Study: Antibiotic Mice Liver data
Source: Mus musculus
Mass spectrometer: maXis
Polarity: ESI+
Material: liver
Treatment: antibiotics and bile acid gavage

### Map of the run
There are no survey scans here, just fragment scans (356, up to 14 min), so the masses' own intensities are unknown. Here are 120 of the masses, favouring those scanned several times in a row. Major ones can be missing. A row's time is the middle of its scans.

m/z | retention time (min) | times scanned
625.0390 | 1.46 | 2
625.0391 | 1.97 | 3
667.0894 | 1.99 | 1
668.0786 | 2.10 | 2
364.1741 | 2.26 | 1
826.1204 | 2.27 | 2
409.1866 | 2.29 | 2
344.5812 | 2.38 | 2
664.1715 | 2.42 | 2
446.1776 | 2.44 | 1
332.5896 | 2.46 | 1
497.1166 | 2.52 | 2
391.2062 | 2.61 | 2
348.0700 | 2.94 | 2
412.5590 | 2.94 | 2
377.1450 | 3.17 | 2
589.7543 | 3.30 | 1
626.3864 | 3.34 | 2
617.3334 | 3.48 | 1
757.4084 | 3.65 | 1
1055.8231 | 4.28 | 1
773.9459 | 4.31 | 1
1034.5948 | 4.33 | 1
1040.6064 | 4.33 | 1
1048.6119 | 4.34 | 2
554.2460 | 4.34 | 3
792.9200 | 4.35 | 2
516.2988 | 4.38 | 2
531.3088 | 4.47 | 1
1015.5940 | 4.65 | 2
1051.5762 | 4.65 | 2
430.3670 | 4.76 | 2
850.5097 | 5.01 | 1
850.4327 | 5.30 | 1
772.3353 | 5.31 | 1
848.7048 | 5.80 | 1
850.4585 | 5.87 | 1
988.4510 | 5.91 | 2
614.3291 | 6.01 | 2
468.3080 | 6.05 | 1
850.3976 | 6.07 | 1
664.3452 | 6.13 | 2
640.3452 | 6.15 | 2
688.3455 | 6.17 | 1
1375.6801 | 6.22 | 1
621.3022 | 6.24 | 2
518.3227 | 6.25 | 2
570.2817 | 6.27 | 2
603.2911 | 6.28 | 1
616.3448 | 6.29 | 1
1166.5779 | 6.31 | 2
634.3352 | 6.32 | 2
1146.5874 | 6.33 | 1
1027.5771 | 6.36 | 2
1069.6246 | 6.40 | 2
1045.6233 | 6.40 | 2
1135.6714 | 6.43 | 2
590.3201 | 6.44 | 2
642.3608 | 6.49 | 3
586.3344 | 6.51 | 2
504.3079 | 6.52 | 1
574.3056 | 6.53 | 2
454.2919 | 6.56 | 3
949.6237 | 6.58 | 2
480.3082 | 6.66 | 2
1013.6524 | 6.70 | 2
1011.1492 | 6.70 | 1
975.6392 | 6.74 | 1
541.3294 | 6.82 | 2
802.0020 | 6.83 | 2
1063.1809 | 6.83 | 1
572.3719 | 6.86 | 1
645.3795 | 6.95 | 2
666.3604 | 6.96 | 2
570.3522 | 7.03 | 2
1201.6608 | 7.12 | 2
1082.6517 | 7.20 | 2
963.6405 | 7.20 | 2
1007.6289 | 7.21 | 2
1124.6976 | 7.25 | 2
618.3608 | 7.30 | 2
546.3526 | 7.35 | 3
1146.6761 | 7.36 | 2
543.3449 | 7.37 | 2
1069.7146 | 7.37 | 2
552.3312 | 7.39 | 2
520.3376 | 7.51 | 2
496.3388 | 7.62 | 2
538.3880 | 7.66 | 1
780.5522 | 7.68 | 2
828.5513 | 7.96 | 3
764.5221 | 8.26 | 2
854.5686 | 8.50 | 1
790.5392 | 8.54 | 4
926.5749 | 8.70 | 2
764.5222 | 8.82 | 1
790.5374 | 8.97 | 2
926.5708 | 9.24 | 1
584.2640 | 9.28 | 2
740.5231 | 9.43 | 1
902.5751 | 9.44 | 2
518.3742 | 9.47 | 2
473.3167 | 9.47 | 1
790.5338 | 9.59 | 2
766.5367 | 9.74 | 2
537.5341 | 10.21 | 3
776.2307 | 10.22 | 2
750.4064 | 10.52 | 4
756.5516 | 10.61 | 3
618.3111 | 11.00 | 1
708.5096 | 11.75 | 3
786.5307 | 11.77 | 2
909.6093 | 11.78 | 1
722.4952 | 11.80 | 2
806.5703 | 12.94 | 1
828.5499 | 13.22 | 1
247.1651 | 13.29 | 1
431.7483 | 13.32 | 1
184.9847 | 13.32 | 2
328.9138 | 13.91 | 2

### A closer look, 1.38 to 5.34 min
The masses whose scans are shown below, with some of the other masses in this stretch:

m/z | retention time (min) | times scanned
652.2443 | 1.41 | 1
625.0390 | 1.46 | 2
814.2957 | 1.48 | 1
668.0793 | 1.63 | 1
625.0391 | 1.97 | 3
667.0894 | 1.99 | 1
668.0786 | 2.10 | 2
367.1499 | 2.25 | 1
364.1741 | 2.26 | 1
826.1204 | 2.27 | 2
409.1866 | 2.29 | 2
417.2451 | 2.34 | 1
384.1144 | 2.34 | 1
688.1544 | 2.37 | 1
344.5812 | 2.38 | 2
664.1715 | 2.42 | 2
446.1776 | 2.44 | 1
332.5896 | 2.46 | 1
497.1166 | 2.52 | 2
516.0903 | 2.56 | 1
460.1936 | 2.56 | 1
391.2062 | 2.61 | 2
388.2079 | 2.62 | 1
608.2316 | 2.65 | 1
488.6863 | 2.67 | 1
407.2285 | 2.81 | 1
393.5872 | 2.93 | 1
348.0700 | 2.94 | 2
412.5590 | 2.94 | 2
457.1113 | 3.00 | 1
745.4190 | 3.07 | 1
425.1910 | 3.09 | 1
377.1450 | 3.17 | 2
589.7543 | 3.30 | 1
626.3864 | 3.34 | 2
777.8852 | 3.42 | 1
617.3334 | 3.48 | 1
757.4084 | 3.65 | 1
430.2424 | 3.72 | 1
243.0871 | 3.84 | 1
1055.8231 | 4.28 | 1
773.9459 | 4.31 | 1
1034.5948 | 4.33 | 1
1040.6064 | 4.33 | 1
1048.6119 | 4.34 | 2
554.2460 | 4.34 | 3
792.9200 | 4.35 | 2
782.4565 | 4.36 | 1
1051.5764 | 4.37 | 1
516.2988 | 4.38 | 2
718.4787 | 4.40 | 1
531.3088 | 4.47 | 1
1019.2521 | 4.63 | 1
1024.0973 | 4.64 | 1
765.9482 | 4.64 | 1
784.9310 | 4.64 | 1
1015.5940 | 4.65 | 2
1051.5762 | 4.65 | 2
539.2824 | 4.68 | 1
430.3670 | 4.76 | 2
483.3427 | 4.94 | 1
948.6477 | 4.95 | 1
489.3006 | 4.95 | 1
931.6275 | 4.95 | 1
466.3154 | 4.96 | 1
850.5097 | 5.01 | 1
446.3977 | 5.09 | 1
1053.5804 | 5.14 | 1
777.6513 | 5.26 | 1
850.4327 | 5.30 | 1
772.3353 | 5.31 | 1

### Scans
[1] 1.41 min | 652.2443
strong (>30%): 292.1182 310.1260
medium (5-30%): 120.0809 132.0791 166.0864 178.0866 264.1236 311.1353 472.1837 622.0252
Ion C27H42NO17+, likely [M+H]+ of C27H41NO17; structure open. Confidence 0.95.
Peaks:
311.1353: C15H21NO6+•
310.1260: C15H20NO6+
292.1182: C15H18NO5+
178.0866: C10H12NO2+
166.0864: C9H12NO2+
120.0809: C8H10N+

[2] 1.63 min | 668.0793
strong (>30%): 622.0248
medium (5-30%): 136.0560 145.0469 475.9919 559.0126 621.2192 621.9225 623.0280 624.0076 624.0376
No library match. No confident formula.

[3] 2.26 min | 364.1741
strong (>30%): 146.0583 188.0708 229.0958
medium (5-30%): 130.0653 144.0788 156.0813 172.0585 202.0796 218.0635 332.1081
Ion formula probably C19H26NO6+.

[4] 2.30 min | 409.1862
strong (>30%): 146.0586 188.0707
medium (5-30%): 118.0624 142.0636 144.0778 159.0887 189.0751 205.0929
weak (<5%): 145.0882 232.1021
Ion formula C22H25N4O4+; adduct and structure open. Confidence 0.99. Class: Indoles and derivatives.
Peaks:
205.0929: C6H13N4O4+
188.0707: C11H10NO2+
146.0586: C7H6N4+•

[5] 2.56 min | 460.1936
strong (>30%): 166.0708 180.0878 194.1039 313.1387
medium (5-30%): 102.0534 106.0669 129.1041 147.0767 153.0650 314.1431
[M+H]+ of C20H25N7O6; best candidate, uncertain: 5-methyltetrahydrofolic acid, CN1c2c(nc(N)[nH]c2=O)NCC1CNc1ccc(C(=O)NC(CCC(=O)O)C(=O)O)cc1. Confidence 0.58. Class: Pteridines and derivatives.
Peaks:
194.1039: C8H12N5O+
180.0878: C7H10N5O+
166.0708: C5H12NO5+
153.0650: C7H9N2O2+
147.0767: C5H11N2O3+
Ranked candidates for C20H25N7O6 [M+H]+:
5-methyltetrahydrofolic acid, CN1c2c(nc(N)[nH]c2=O)NCC1CNc1ccc(C(=O)NC(CCC(=O)O)C(=O)O)cc1 0.58
Nc1nc2c(c(=O)[nH]1)NC(CCNc1ccc(C(=O)NC(CCC(=O)O)C(=O)O)cc1)CN2 0.09
other 0.33

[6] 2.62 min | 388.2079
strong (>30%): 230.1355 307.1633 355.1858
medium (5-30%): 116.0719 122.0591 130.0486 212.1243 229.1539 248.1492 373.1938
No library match. No confident formula.

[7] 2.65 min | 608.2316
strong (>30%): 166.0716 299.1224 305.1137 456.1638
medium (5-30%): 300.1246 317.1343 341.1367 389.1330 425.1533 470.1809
Ion C29H29F3N9O3+; neutral C29H28F3N9O3, RDBE 19; structure open.
Peaks:
470.1809: C27H20N9+
166.0716: C6H8N5O+

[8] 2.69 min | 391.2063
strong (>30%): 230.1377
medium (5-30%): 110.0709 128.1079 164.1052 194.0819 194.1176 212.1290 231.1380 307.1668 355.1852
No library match. No confident formula. Mass differences fit 2 H2O to 355.1852. By mass alone: 110.0709 C5H8N3+.

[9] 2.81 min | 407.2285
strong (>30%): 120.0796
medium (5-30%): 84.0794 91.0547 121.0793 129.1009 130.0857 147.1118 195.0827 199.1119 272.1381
Ion formula probably C20H31N4O5+. Confidence 0.54.
Peaks:
272.1381: C15H18N3O2+
199.1119: C14H15O+
147.1118: C6H15N2O2+
130.0857: C6H12NO2+
129.1009: C6H13N2O+
120.0796: C8H10N+
91.0547: C7H7+
Ranked candidates for C20H30N4O5 [M+H]+:
Phe-Gln-Ile, CCC(C)C(NC(=O)C(CCC(N)=O)NC(=O)C(N)Cc1ccccc1)C(=O)O 0.15
TMC-52D, NCCCNCCCCNC(=O)C(Cc1ccccc1)NC(=O)C1OC1C(=O)O 0.06
other 0.79

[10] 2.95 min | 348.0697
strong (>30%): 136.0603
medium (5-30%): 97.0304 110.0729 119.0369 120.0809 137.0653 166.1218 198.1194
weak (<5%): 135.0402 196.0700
Likely adenosine 5'-monophosphate, Nc1ncnc2c1ncn2C1OC(COP(=O)(O)O)C(O)C1O or a close isomer (C10H14N5O7P, [M+H]+). Confidence 0.72.
Peaks:
136.0603: C4H10NO4+
135.0402: C3H7N2O4+
120.0809: C8H10N+
Ranked candidates for C10H14N5O7P [M+H]+:
adenosine 5'-monophosphate, Nc1ncnc2c1ncn2C1OC(COP(=O)(O)O)C(O)C1O 0.28
2'-Adenylic acid, Nc1ncnc2c1ncn2C1OC(CO)C(O)C1OP(=O)(O)O 0.12
N=c1ncn(C2OC(COP(=O)(O)O)C(O)C2O)c2nc[nH]c12 0.05
3'-AMP, Nc1ncnc2c1ncn2C1OC(CO)C(OP(=O)(O)O)C1O 0.05
Alpha-adenosine monophosphate, Nc1ncnc2ncn(C3OC(COP(=O)(O)O)C(O)C3O)c12 0.03
other 0.47

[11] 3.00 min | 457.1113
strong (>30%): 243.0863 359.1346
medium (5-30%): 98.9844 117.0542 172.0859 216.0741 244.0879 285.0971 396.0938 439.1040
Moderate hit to flavin mononucleotide, Cc1cc2nc3c(O)nc(=O)nc-3n(CC(O)C(O)C(O)COP(=O)(O)O)c2cc1C; C17H21N4O9P as [M+H]+. The formula is firmer than the structure. (Nucleosides, nucleotides, and analogues > Flavin nucleotides).
Peaks:
396.0938: C16H19N3O7P+ loss of CH3NO2
359.1346: C17H19N4O5+ loss of H3PO4
216.0741: C4H15N3O5P+
172.0859: C10H10N3+
117.0542: C5H9O3+

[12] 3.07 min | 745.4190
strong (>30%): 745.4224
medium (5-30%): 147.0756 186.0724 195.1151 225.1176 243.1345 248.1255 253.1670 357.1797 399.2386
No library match. No confident formula. By mass alone: 147.0756 C5H11N2O3+.

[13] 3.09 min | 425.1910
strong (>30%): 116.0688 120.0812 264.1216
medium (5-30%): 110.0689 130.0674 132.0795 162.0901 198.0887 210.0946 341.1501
Ion formula probably C20H29N2O8+. This spectrum alone may not be enough to confirm it. Confidence 0.57.
Peaks:
341.1501: C19H21N2O4+
264.1216: C14H18NO4+
198.0887: C10H14O4+•
162.0901: C10H12NO+
132.0795: C9H10N+
120.0812: C8H10N+

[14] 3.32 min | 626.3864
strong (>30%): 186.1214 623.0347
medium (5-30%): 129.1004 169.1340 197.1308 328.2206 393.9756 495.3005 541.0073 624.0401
Ion C29H52N7O8+, likely [M+H]+ of C29H51N7O8; structure open. Some main peaks are unassigned, so the spectrum may be mixed.

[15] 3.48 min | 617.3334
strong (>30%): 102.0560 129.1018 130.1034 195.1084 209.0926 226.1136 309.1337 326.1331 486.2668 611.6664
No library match. No confident formula. By mass alone: 129.1018 C6H13N2O+.

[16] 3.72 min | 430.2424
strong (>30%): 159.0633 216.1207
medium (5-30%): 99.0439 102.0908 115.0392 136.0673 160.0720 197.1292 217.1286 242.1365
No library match. No confident formula. By mass alone: 115.0392 C5H7O3+, 99.0439 C5H7O2+.

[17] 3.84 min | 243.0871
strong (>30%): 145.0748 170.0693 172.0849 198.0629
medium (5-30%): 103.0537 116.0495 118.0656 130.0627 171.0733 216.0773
Ion formula C12H11N4O2+; adduct and structure open. This scan alone may not settle the call. Some main peaks are unassigned, so the spectrum may be mixed.

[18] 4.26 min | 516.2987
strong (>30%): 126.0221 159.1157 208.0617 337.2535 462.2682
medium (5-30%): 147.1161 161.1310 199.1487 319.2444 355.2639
Ion C26H46NO7S+, likely [M+H]+ of C26H45NO7S; structure open. Confidence 0.93. Class: Steroids and steroid derivatives.
Peaks:
337.2535: C21H37OS+
319.2444: C21H35S+
159.1157: C12H15+
147.1161: C11H15+
126.0221: C2H8NO3S+

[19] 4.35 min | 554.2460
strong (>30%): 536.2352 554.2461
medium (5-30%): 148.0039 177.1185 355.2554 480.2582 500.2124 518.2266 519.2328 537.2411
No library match. Tentative formulas, best first: C27H35F3N3O6+ 0.11. Mass differences fit H2O to 536.2352, 3 H2O to 500.2124.

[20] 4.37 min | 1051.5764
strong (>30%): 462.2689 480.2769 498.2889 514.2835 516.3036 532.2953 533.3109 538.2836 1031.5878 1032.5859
Ion formula probably C54H89N2O14P2+. This spectrum alone may not be enough to confirm it. Confidence 0.55.

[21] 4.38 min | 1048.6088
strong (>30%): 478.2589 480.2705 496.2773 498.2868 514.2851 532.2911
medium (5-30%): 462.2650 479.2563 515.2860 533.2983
Tentatively Taurocholic acid, CC(CCC(=O)NCCS(=O)(=O)O)C1CCC2C3C(O)CC4CC(O)CCC4(C)C3CC(O)C12C or a related isomer (C26H45NO7S, [2M+NH4]+). Another ion of the same compound would help confirm this. Confidence 0.61.

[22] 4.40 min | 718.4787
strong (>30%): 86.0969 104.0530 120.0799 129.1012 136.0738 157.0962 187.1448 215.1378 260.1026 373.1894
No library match. No confident formula. By mass alone: 120.0799 C8H10N+, 86.0969 C5H12N+. Commonly read as 120.0799 (phenylalanine immonium), 86.0969 (leucine or isoleucine immonium), though other structures fit.

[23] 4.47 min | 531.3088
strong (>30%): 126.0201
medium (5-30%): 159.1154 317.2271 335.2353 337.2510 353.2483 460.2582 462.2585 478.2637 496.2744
Ion formula probably C26H47N2O7S+. Confidence 0.67.
Peaks:
460.2582: C22H40N2O6S+•
353.2483: C21H37O2S+
159.1154: C12H15+
Ranked candidates for C26H43NO7S [M+NH4]+:
CC(CCC(=O)NCCS(=O)(=O)O)C1CCC2C3C(=O)C(O)C4CC(O)CCC4(C)C3CCC12C (in silico) 0.14
other 0.86

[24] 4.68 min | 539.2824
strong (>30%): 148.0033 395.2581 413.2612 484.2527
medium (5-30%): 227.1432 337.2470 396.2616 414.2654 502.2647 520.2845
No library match. No confident formula.

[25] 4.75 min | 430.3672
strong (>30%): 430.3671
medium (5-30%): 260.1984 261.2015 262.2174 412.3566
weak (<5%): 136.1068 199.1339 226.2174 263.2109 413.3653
Ion formula probably C28H48NO2+.

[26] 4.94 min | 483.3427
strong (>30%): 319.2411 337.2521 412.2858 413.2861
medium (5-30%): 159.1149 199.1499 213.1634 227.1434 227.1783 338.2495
Ion formula probably C26H47N2O6+.

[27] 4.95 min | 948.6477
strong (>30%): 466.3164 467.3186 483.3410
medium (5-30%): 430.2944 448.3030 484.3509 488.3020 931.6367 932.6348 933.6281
Likely glycocholic acid, CC(CCC(=O)NCC(=O)O)C1CCC2C3C(O)CC4CC(O)CCC4(C)C3CC(O)C12C (C26H43NO6, [2M+NH4]+). Confidence 0.80. Class: Steroids and steroid derivatives. Another ion of the same compound would help confirm this.
Peaks:
932.6348: C52H88N2O12+•
488.3020: C31H40N2O3+•
484.3509: C29H46N3O3+
483.3410: C26H47N2O6+
466.3164: C26H44NO6+
448.3030: C26H42NO5+
430.2944: C26H40NO4+

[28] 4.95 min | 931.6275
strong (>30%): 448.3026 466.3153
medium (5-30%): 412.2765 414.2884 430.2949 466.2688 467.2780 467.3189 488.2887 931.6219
Ion formula probably C52H87N2O12+. Confidence 0.52.
Peaks:
931.6219: C52H87N2O12+ (precursor)
467.2780: C29H39O5+
466.3153: C26H44NO6+
466.2688: C29H38O5+•
448.3026: C26H42NO5+
430.2949: C26H40NO4+

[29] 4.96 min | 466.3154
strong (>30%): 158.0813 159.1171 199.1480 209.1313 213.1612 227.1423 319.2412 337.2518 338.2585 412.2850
Comes out with scan 27, and the two masses fit one molecule, C26H43NO6, as [2M+NH4]+ there and [M+H]+ here. [M+H]+, C26H43NO6, CC(CCC(=O)NCC(=O)O)C1CCC2C3C(O)CC4CC(O)CCC4(C)C3CC(O)C12C, glycocholic acid [level 2]. (Lipids and lipid-like molecules / Steroids and steroid derivatives).
Peaks:
412.2850: C26H38NO3+ loss of 3 H2O
338.2585: C24H34O+•
337.2518: C24H33O+
319.2412: C24H31+
227.1423: C16H19O+
209.1313: C16H17+
199.1480: C15H19+
159.1171: C12H15+
158.0813: C7H12NO3+ from *C(C)CCC(=O)NCC(=O)O

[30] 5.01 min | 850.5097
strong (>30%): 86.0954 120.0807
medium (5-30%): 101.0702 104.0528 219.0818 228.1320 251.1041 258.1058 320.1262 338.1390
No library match. No confident formula. By mass alone: 120.0807 C8H10N+, 101.0702 C4H9N2O+, 86.0954 C5H12N+. Commonly read as 120.0807 (phenylalanine immonium), 86.0954 (leucine or isoleucine immonium), though other structures fit.

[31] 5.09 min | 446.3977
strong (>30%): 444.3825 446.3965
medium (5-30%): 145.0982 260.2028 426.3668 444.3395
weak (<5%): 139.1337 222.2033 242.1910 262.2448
Ion formula probably C29H52NO2+.

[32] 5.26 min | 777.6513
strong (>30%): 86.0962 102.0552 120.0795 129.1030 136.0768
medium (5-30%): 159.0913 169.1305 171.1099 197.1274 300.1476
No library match. No confident formula. By mass alone: 159.0913 C10H11N2+, 102.0552 C4H8NO2+, 86.0962 C5H12N+. Commonly read as 159.0913 (tryptophan immonium), 86.0962 (leucine or isoleucine immonium), though other structures fit.

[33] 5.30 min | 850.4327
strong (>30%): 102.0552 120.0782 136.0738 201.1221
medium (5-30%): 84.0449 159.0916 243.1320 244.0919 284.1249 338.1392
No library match. No confident formula. By mass alone: 159.0916 C10H11N2+, 102.0552 C4H8NO2+, 84.0449 C4H6NO+. Commonly read as 159.0916 (tryptophan immonium), 84.0449 (glutamate or glutamine fragment), though other structures fit.

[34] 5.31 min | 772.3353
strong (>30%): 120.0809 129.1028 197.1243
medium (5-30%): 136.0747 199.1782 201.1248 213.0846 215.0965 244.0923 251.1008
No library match. No confident formula. By mass alone: 120.0809 C8H10N+. Commonly read as 120.0809 (phenylalanine immonium), though other structures fit.

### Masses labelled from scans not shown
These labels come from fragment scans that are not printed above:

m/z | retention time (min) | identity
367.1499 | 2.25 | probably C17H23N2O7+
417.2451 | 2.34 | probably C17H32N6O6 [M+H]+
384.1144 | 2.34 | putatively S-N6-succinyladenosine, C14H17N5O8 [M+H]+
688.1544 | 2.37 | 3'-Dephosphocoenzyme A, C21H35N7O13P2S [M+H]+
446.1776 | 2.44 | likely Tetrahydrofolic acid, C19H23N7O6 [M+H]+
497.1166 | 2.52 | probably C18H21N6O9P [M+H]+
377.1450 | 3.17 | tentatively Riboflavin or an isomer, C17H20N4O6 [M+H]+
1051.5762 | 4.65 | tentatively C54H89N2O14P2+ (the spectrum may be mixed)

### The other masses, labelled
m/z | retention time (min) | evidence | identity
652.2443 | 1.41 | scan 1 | probably C27H41NO17 [M+H]+
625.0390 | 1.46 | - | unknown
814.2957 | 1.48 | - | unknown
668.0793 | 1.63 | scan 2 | unknown
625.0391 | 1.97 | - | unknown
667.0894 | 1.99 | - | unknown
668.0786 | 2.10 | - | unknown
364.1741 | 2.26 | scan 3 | tentatively C19H26NO6+
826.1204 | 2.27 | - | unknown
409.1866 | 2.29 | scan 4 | C22H25N4O4+
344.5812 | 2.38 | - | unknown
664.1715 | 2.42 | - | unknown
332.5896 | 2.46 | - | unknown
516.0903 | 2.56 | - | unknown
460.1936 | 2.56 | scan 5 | tentatively 5-methyltetrahydrofolic acid, C20H25N7O6 [M+H]+
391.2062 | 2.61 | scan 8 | unknown
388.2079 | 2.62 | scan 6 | unknown
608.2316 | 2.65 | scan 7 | C29H29F3N9O3+
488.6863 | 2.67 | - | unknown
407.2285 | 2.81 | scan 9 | tentatively C20H31N4O5+
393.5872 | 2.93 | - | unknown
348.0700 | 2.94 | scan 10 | likely adenosine 5'-monophosphate or an isomer, C10H14N5O7P [M+H]+
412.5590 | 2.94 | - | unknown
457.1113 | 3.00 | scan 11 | tentatively flavin mononucleotide or an isomer, C17H21N4O9P [M+H]+
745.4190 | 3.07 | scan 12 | unknown
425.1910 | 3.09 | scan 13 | tentatively C20H29N2O8+
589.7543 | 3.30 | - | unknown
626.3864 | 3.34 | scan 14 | probably C29H51N7O8 [M+H]+ (the spectrum may be mixed)
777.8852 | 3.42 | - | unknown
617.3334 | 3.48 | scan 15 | unknown
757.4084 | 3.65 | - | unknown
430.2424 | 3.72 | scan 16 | unknown
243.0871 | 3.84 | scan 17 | probably C12H11N4O2+ (the spectrum may be mixed)
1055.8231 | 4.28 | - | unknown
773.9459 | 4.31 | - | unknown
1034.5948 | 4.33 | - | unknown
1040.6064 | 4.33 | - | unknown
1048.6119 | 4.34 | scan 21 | tentatively Taurocholic acid or an isomer, C26H45NO7S [2M+NH4]+
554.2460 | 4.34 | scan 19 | unknown
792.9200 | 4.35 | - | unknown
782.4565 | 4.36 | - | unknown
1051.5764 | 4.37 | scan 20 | tentatively C54H89N2O14P2+
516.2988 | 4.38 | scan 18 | probably C26H45NO7S [M+H]+
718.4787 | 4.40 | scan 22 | unknown
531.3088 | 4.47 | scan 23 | tentatively C26H47N2O7S+
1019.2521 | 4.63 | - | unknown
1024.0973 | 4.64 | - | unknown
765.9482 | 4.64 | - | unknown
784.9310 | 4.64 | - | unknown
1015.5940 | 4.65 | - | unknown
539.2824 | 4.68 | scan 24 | unknown
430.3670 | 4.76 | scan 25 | tentatively C28H48NO2+
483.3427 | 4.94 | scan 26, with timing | probably [M+NH4]+ of the molecule that gives 466.3154 (putatively glycocholic acid)
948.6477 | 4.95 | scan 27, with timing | probably [2M+NH4]+ of the molecule that gives 466.3154 (putatively glycocholic acid)
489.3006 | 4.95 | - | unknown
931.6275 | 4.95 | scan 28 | tentatively C52H87N2O12+
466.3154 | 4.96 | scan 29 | putatively glycocholic acid, C26H43NO6 [M+H]+
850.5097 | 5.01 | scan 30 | unknown
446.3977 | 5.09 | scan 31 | tentatively C29H52NO2+
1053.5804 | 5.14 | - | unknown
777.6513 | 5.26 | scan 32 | unknown
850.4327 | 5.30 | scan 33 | unknown
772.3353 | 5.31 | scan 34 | unknown

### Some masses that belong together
- At 4.96 min, 3 masses probably come from one molecule, putatively glycocholic acid (C26H43NO6): 466.3154 [M+H]+, 483.3427 [M+NH4]+ and 948.6477 [2M+NH4]+.